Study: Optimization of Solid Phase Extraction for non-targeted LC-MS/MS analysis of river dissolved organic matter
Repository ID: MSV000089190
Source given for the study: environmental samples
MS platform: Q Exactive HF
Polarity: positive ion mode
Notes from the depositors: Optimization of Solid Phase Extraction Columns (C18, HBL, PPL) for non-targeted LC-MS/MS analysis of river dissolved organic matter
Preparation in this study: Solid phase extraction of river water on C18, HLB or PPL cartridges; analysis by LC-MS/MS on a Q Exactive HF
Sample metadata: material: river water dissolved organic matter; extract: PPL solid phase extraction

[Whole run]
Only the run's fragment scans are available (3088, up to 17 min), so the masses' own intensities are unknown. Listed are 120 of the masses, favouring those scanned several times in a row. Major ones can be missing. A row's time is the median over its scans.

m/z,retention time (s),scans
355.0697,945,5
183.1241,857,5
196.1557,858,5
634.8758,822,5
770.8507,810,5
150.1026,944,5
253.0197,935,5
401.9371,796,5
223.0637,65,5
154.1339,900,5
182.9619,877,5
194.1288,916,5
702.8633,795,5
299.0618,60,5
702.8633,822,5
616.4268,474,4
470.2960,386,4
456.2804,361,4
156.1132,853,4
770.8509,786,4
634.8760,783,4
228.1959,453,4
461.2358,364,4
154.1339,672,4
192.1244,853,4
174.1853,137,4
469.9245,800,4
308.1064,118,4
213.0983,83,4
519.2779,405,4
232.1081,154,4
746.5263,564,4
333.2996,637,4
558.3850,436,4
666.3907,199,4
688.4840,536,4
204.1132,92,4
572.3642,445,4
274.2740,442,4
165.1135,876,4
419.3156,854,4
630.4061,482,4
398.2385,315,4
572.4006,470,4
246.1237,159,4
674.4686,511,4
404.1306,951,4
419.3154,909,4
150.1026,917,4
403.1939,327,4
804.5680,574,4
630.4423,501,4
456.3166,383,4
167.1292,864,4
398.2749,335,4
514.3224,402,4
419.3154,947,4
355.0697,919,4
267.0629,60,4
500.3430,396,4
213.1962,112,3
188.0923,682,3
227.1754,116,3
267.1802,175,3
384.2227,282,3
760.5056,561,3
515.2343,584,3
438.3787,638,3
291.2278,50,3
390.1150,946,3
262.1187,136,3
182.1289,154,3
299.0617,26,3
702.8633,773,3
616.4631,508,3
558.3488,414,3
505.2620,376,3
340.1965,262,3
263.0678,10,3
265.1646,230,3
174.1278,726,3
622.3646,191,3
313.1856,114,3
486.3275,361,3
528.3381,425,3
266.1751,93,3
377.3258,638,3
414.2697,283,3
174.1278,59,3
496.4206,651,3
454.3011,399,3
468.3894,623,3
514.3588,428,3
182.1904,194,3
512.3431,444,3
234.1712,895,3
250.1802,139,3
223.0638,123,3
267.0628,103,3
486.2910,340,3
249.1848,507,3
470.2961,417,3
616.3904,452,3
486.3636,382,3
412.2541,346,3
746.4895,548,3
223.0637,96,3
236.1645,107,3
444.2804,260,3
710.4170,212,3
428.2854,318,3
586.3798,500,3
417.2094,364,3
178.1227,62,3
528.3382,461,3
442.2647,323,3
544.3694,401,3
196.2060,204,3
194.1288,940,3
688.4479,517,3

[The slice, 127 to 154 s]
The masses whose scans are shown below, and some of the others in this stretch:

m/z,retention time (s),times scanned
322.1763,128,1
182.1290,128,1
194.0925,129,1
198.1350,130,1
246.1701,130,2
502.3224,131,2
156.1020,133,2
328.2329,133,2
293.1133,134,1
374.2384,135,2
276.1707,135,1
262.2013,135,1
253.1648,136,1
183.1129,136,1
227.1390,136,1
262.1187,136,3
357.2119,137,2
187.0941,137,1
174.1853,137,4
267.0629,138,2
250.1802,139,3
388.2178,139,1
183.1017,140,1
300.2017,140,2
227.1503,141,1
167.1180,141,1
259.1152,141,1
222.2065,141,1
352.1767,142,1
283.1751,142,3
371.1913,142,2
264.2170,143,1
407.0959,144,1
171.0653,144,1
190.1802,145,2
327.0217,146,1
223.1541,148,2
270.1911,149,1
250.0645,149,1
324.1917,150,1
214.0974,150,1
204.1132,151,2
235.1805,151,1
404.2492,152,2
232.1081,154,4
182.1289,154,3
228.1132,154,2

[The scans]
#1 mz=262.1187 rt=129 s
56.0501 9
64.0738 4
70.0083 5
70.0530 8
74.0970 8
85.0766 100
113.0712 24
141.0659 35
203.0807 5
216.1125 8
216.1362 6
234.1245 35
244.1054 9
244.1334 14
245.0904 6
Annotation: Ion C13H16N3O3+, likely [M+H]+ of C13H15N3O3; structure open.
Fragment ions: 234.1245 C12H16N3O2+; 216.1125 C12H14N3O+; 141.0659 C6H9N2O2+; 113.0712 C5H9N2O+; 85.0766 C4H9N2+; 56.0501 C3H6N+

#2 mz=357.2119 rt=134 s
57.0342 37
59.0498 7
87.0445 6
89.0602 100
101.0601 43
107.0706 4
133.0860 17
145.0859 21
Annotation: Ion C15H33O9+, likely [M+H]+ of C15H32O9; structure open. Class: Glycerolipids.
Possible structures for C15H32O9 [M+H]+ (probability): 1,3-bis[2-[2-(2-hydroxyethoxy)ethoxy]ethoxy]propan-2-ol, OCCOCCOCCOCC(O)COCCOCCOCCO (16%); something else (84%)
Fragment ions: 145.0859 C7H13O3+; 133.0860 C6H13O3+; 101.0601 C5H9O2+; 89.0602 C4H9O2+; 87.0445 C4H7O2+; 59.0498 C3H7O+; 57.0342 C3H5O+

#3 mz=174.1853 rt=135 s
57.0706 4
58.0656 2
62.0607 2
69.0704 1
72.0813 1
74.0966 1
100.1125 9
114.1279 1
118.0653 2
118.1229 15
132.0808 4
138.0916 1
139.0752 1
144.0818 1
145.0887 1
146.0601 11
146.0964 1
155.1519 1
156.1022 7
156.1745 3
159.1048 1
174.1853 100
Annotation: Tentatively 2-(dibutylamino)ethanol, CCCCN(CCO)CCCC (C10H23NO, [M+H]+). Class: Organonitrogen compounds.
Possible structures for C10H23NO [M+H]+ (probability): 2-(dibutylamino)ethanol, CCCCN(CCO)CCCC (60%); something else (40%)
Fragment ions: 174.1853 precursor; 156.1745 C10H22N+; 118.1229 C6H16NO+; 114.1279 C7H16N+; 100.1125 C6H14N+; 74.0966 C4H12N+; 72.0813 C4H10N+; 69.0704 C5H9+; 62.0607 C2H8NO+; 58.0656 C3H8N+; 57.0706 C4H9+

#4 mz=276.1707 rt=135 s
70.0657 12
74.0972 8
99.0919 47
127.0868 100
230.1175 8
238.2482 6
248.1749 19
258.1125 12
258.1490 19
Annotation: Ion C15H22N3O2+, likely [M+H]+ of C15H21N3O2; structure open.
Fragment ions: 230.1175 C14H16NO2+; 127.0868 C6H11N2O+; 99.0919 C5H11N2+; 74.0972 C4H12N+; 70.0657 C4H8N+

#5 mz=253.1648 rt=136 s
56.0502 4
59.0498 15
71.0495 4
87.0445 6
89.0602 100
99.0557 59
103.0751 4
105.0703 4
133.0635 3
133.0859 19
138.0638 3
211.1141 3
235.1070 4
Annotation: Ion C11H25O6+, likely [M+H]+ of C11H24O6; structure open. Class: Organooxygen compounds.
Possible structures for C11H24O6 [M+H]+ (probability): 2,5,8,11,14-Pentaoxahexadecan-16-ol, COCCOCCOCCOCCOCCO (6%); OCCCOCCOCCOCCOCCO (in silico) (4%); something else (90%)
Fragment ions: 133.0859 C6H13O3+; 105.0703 C8H9+; 89.0602 C4H9O2+; 87.0445 C4H7O2+; 59.0498 C3H7O+

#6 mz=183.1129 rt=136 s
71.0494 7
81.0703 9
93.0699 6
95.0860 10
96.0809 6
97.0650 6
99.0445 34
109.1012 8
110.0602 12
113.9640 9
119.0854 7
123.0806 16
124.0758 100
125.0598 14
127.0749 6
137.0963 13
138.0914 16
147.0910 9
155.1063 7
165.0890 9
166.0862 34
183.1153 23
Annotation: The ion is C9H15N2O2+.
Fragment ions: 166.0862 C9H12NO2+; 147.0910 C9H11N2+; 138.0914 C8H12NO+; 127.0749 C7H11O2+; 125.0598 C7H9O2+; 124.0758 C7H10NO+; 123.0806 C8H11O+; 110.0602 C6H8NO+; 109.1012 C8H13+; 99.0445 C5H7O2+; 97.0650 C6H9O+; 96.0809 C6H10N+; 95.0860 C7H11+; 93.0699 C7H9+; 81.0703 C6H9+; 71.0494 C4H7O+

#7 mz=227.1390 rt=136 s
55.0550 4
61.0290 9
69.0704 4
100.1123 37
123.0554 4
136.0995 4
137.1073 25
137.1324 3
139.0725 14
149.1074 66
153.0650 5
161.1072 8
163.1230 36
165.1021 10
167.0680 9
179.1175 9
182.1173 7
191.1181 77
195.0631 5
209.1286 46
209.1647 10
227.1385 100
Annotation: Ion C11H19N2O3+, likely [M+H]+ of C11H18N2O3; structure open. Class: Diazines.
Fragment ions: 227.1385 precursor; 209.1286 C11H17N2O2+; 191.1181 C11H15N2O+; 182.1173 C10H16NO2+; 179.1175 C10H15N2O+; 165.1021 C9H13N2O+; 163.1230 C10H15N2+; 161.1072 C10H13N2+; 149.1074 C9H13N2+; 137.1324 C10H17+; 137.1073 C8H13N2+; 123.0554 C6H7N2O+; 100.1123 C6H14N+; 69.0704 C5H9+; 61.0290 C2H5O2+; 55.0550 C4H7+

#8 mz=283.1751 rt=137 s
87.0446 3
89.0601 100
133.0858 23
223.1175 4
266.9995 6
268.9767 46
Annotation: Likely Hexaethylene glycol, OCCOCCOCCOCCOCCOCCO (C12H26O7, [M+H]+). Class: Organooxygen compounds.
Possible structures for C12H26O7 [M+H]+ (probability): Hexaethylene glycol, OCCOCCOCCOCCOCCOCCO (87%); something else (13%)
Fragment ions: 133.0858 C6H13O3+ (*CCOCCOCCO); 89.0601 C4H9O2+ (*CCOCCO)

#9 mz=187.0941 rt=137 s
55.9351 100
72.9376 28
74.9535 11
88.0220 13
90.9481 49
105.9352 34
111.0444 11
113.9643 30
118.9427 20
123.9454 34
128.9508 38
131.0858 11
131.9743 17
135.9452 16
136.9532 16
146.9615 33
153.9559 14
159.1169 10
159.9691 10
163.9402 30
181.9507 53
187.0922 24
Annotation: Fragments with one fitting formula: 111.0444 C6H7O2+.

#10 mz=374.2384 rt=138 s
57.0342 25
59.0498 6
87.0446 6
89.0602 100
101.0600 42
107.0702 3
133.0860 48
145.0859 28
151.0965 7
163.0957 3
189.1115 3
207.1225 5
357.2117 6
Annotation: Elutes with scan 2, and together they fit one molecule, C15H32O9, as [M+H]+ there and [M+NH4]+ here. [M+NH4]+ of C15H32O9; a weak lead is 1,3-bis[2-[2-(2-hydroxyethoxy)ethoxy]ethoxy]propan-2-ol, OCCOCCOCCOCC(O)COCCOCCOCCO or something close to it. Class: Glycerolipids.
Possible structures for C15H32O9 [M+NH4]+ (probability): 1,3-bis[2-[2-(2-hydroxyethoxy)ethoxy]ethoxy]propan-2-ol, OCCOCCOCCOCC(O)COCCOCCOCCO (32%); OCCOCCOCC(COCCOCCO)OCCOCCO (7%); OCCOCCOCCOCCOCCOCCOCC(O)CO (4%); something else (57%)
Fragment ions: 357.2117 C15H33O9+; 151.0965 C6H15O4+; 145.0859 C7H13O3+; 133.0860 C6H13O3+; 101.0600 C5H9O2+; 89.0602 C4H9O2+; 87.0446 C4H7O2+; 59.0498 C3H7O+; 57.0342 C3H5O+

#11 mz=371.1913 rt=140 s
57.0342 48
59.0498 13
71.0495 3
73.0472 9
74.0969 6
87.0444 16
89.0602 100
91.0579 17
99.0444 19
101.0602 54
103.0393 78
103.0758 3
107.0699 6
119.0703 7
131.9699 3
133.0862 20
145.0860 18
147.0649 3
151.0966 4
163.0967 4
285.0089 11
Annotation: Ion C15H31O10+, likely [M+H]+ of C15H30O10; structure open.
Fragment ions: 145.0860 C7H13O3+; 133.0862 C6H13O3+; 119.0703 C5H11O3+; 107.0699 C4H11O3+; 103.0393 C4H7O3+; 101.0602 C5H9O2+; 99.0444 C5H7O2+; 89.0602 C4H9O2+; 87.0444 C4H7O2+; 59.0498 C3H7O+; 57.0342 C3H5O+

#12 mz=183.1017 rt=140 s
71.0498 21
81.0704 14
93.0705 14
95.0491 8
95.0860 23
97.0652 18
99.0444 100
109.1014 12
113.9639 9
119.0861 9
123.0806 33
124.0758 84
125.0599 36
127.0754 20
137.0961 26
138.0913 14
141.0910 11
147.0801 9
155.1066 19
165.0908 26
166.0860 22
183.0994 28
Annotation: The ion is C10H15O3+.
Fragment ions: 165.0908 C10H13O2+; 155.1066 C9H15O2+; 147.0801 C10H11O+; 141.0910 C8H13O2+; 137.0961 C9H13O+; 127.0754 C7H11O2+; 125.0599 C7H9O2+; 123.0806 C8H11O+; 119.0861 C9H11+; 109.1014 C8H13+; 99.0444 C5H7O2+; 97.0652 C6H9O+; 95.0860 C7H11+; 95.0491 C6H7O+; 93.0705 C7H9+; 81.0704 C6H9+; 71.0498 C4H7O+

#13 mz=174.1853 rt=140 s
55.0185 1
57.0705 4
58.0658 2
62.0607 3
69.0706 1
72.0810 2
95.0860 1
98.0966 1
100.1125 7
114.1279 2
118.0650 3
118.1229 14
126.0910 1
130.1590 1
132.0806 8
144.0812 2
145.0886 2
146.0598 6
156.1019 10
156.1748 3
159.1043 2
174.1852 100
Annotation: Tentatively 2-(dibutylamino)ethanol, CCCCN(CCO)CCCC (C10H23NO, [M+H]+). Class: Organonitrogen compounds.
Possible structures for C10H23NO [M+H]+ (probability): 2-(dibutylamino)ethanol, CCCCN(CCO)CCCC (60%); something else (40%)
Fragment ions: 174.1852 precursor; 156.1748 C10H22N+; 130.1590 C8H20N+; 118.1229 C6H16NO+; 114.1279 C7H16N+; 100.1125 C6H14N+; 95.0860 C7H11+; 72.0810 C4H10N+; 69.0706 C5H9+; 62.0607 C2H8NO+; 58.0658 C3H8N+; 57.0705 C4H9+

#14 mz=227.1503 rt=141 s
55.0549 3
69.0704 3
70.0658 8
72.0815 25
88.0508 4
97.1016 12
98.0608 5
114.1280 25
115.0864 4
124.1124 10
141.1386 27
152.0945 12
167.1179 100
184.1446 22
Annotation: Ion C10H19N4O2+, likely [M+H]+ of C10H18N4O2; structure open.
Fragment ions: 184.1446 C9H18N3O+; 167.1179 C9H15N2O+; 152.0945 C8H12N2O+•; 141.1386 C8H17N2+; 124.1124 C8H14N+; 114.1280 C7H16N+; 98.0608 C5H8NO+; 97.1016 C7H13+; 72.0815 C4H10N+; 70.0658 C4H8N+

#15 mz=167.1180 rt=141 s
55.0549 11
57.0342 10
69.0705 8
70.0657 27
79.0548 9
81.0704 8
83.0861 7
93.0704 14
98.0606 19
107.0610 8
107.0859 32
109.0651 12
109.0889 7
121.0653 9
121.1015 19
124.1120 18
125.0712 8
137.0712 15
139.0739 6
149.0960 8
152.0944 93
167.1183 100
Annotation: The ion is C9H15N2O+.
Fragment ions: 167.1183 precursor; 152.0944 C8H12N2O+•; 137.0712 C7H9N2O+; 125.0712 C6H9N2O+; 124.1120 C8H14N+; 121.0653 C8H9O+; 109.0651 C7H9O+; 107.0859 C8H11+; 107.0610 C6H7N2+; 98.0606 C5H8NO+; 93.0704 C7H9+; 83.0861 C6H11+; 81.0704 C6H9+; 79.0548 C6H7+; 70.0657 C4H8N+; 69.0705 C5H9+; 57.0342 C3H5O+; 55.0549 C4H7+

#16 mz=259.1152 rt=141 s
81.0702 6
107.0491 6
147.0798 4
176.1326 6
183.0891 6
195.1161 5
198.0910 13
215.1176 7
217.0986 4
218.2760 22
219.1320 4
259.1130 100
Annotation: Fragments with one fitting formula: 107.0491 C7H7O+, 81.0702 C6H9+.

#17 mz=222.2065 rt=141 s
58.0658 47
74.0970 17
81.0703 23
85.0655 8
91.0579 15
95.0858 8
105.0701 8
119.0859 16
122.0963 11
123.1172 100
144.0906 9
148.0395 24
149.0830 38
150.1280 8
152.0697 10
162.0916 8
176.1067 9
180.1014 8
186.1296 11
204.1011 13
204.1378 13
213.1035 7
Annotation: Fragments with one fitting formula: 74.0970 C4H12N+.

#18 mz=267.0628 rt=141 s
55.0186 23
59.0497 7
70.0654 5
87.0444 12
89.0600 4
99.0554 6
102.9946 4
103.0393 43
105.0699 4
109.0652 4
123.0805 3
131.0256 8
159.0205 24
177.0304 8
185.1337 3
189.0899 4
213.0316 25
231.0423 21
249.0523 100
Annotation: Tentatively 3-[bis(2-carboxyethyl)phosphoryl]propanoic acid, O=C(O)CCP(=O)(CCC(=O)O)CCC(=O)O (C9H15O7P, [M+H]+). Class: Carboxylic acids and derivatives.
Possible structures for C9H15O7P [M+H]+ (probability): 3-[bis(2-carboxyethyl)phosphoryl]propanoic acid, O=C(O)CCP(=O)(CCC(=O)O)CCC(=O)O (52%); something else (48%)
Fragment ions: 249.0523 C9H14O6P+; 231.0423 C9H12O5P+; 213.0316 C9H10O4P+; 159.0205 C6H8O3P+; 109.0652 C7H9O+; 105.0699 C8H9+; 103.0393 C4H7O3+; 87.0444 C4H7O2+; 59.0497 C3H7O+; 55.0186 C3H3O+

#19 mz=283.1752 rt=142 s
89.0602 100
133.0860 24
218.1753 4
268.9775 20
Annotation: Likely Hexaethylene glycol, OCCOCCOCCOCCOCCOCCO (C12H26O7, [M+H]+). Class: Organooxygen compounds.
Possible structures for C12H26O7 [M+H]+ (probability): Hexaethylene glycol, OCCOCCOCCOCCOCCOCCO (81%); something else (19%)
Fragment ions: 133.0860 C6H13O3+ (*CCOCCOCCO); 89.0602 C4H9O2+ (*CCOCCO)

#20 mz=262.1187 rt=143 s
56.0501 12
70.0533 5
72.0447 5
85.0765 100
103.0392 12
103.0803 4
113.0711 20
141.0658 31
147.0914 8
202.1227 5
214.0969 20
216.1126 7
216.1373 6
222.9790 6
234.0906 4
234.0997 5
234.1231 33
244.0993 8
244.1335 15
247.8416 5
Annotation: Ion C13H16N3O3+, likely [M+H]+ of C13H15N3O3; structure open.
Fragment ions: 234.1231 C12H16N3O2+; 216.1126 C12H14N3O+; 214.0969 C12H12N3O+; 147.0914 C9H11N2+; 141.0658 C6H9N2O2+; 113.0711 C5H9N2O+; 103.0392 C4H7O3+; 85.0765 C4H9N2+; 72.0447 C3H6NO+; 56.0501 C3H6N+

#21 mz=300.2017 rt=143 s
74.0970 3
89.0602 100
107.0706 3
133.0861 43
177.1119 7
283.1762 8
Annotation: Comes out with scan 8, and together they fit one molecule, C12H26O7, as [M+H]+ there and [M+NH4]+ here. Hexaethylene glycol, OCCOCCOCCOCCOCCOCCO; C12H26O7, [M+NH4]+. No standard was run. Class: Organooxygen compounds.
Possible structures for C12H26O7 [M+NH4]+ (probability): Hexaethylene glycol, OCCOCCOCCOCCOCCOCCO (93%); something else (7%)
Fragment ions: 283.1762 C12H27O7+; 133.0861 C6H13O3+ (*CCOCCOCCO); 89.0602 C4H9O2+ (*CCOCCO)

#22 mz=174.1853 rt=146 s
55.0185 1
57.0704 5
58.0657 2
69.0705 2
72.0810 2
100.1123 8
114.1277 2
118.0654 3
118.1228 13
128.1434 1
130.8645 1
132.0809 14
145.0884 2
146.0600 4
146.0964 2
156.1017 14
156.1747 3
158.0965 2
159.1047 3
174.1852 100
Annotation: The ion is C10H24NO+.

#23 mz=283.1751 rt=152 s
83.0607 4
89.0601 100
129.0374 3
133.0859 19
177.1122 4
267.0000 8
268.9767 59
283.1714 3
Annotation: Likely Hexaethylene glycol, OCCOCCOCCOCCOCCOCCO (C12H26O7, [M+H]+). Class: Organooxygen compounds.
Possible structures for C12H26O7 [M+H]+ (probability): Hexaethylene glycol, OCCOCCOCCOCCOCCOCCO (87%); something else (13%)
Fragment ions: 133.0859 C6H13O3+ (*CCOCCOCCO); 89.0601 C4H9O2+ (*CCOCCO)

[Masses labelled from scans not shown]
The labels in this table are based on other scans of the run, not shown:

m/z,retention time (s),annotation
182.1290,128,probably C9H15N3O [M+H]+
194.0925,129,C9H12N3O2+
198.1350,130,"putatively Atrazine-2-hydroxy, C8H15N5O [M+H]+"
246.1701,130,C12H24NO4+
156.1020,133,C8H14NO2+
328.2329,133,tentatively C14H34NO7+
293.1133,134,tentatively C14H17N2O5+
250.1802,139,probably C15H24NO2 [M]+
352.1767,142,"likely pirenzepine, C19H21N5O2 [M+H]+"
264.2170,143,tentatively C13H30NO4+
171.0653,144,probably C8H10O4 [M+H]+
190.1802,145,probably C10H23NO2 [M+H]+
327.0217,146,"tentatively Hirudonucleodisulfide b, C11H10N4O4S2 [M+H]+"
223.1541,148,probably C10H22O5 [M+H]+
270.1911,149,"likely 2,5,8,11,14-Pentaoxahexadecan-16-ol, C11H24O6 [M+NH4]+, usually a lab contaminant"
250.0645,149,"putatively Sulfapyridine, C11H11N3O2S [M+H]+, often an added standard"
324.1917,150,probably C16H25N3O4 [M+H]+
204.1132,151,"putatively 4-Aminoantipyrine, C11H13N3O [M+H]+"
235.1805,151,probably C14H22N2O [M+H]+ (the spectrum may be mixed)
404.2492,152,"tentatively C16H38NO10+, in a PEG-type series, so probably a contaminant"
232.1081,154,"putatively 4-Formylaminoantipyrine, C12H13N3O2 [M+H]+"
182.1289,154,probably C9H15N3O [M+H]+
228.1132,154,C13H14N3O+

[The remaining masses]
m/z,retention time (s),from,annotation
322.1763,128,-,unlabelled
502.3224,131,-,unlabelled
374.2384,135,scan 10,"tentatively 1,3-bis[2-[2-(2-hydroxyethoxy)ethoxy]ethoxy]propan-2-ol or an isomer, C15H32O9 [M+NH4]+, usually a lab contaminant"
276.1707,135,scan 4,probably C15H21N3O2 [M+H]+
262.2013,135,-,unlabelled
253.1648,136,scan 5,probably C11H24O6 [M+H]+
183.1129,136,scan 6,C9H15N2O2+
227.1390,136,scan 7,probably C11H18N2O3 [M+H]+
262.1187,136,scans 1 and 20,probably C13H15N3O3 [M+H]+
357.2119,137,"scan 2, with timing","probably [M+H]+ of the molecule that gives 374.2384 (C15H32O9), usually a lab contaminant"
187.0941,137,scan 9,unlabelled
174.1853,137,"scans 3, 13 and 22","tentatively 2-(dibutylamino)ethanol, C10H23NO [M+H]+, usually a lab contaminant"
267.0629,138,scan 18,"tentatively 3-[bis(2-carboxyethyl)phosphoryl]propanoic acid, C9H15O7P [M+H]+"
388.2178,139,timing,probably [M+NH4]+ of the molecule that gives 371.1913 (C15H30O10)
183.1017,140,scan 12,C10H15O3+
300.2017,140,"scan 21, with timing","probably [M+NH4]+ of the molecule that gives 283.1751 (likely Hexaethylene glycol), usually a lab contaminant"
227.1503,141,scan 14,probably C10H18N4O2 [M+H]+
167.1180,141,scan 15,C9H15N2O+
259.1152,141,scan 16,unlabelled
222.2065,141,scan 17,unlabelled
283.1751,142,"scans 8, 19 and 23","likely Hexaethylene glycol, C12H26O7 [M+H]+, usually a lab contaminant"
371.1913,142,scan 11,probably C15H30O10 [M+H]+
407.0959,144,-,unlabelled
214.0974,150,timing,probably [M+H-H2O]+ of the molecule that gives 232.1081 (putatively 4-Formylaminoantipyrine)

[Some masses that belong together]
- At 135 s, 2 masses probably come from one molecule, tentatively 1,3-bis[2-[2-(2-hydroxyethoxy)ethoxy]ethoxy]propan-2-ol or an isomer (C15H32O9), usually a lab contaminant: 374.2384 [M+NH4]+ and 357.2119 [M+H]+.
- At 142 s, 2 masses probably come from one molecule, likely Hexaethylene glycol (C12H26O7), usually a lab contaminant: 283.1751 [M+H]+ and 300.2017 [M+NH4]+.
- At 142 s, 2 masses probably come from one molecule, C15H30O10: 371.1913 [M+H]+ and 388.2178 [M+NH4]+.
- At 154 s, 2 masses probably come from one molecule, putatively 4-Formylaminoantipyrine (C12H13N3O2): 232.1081 [M+H]+ and 214.0974 [M+H-H2O]+.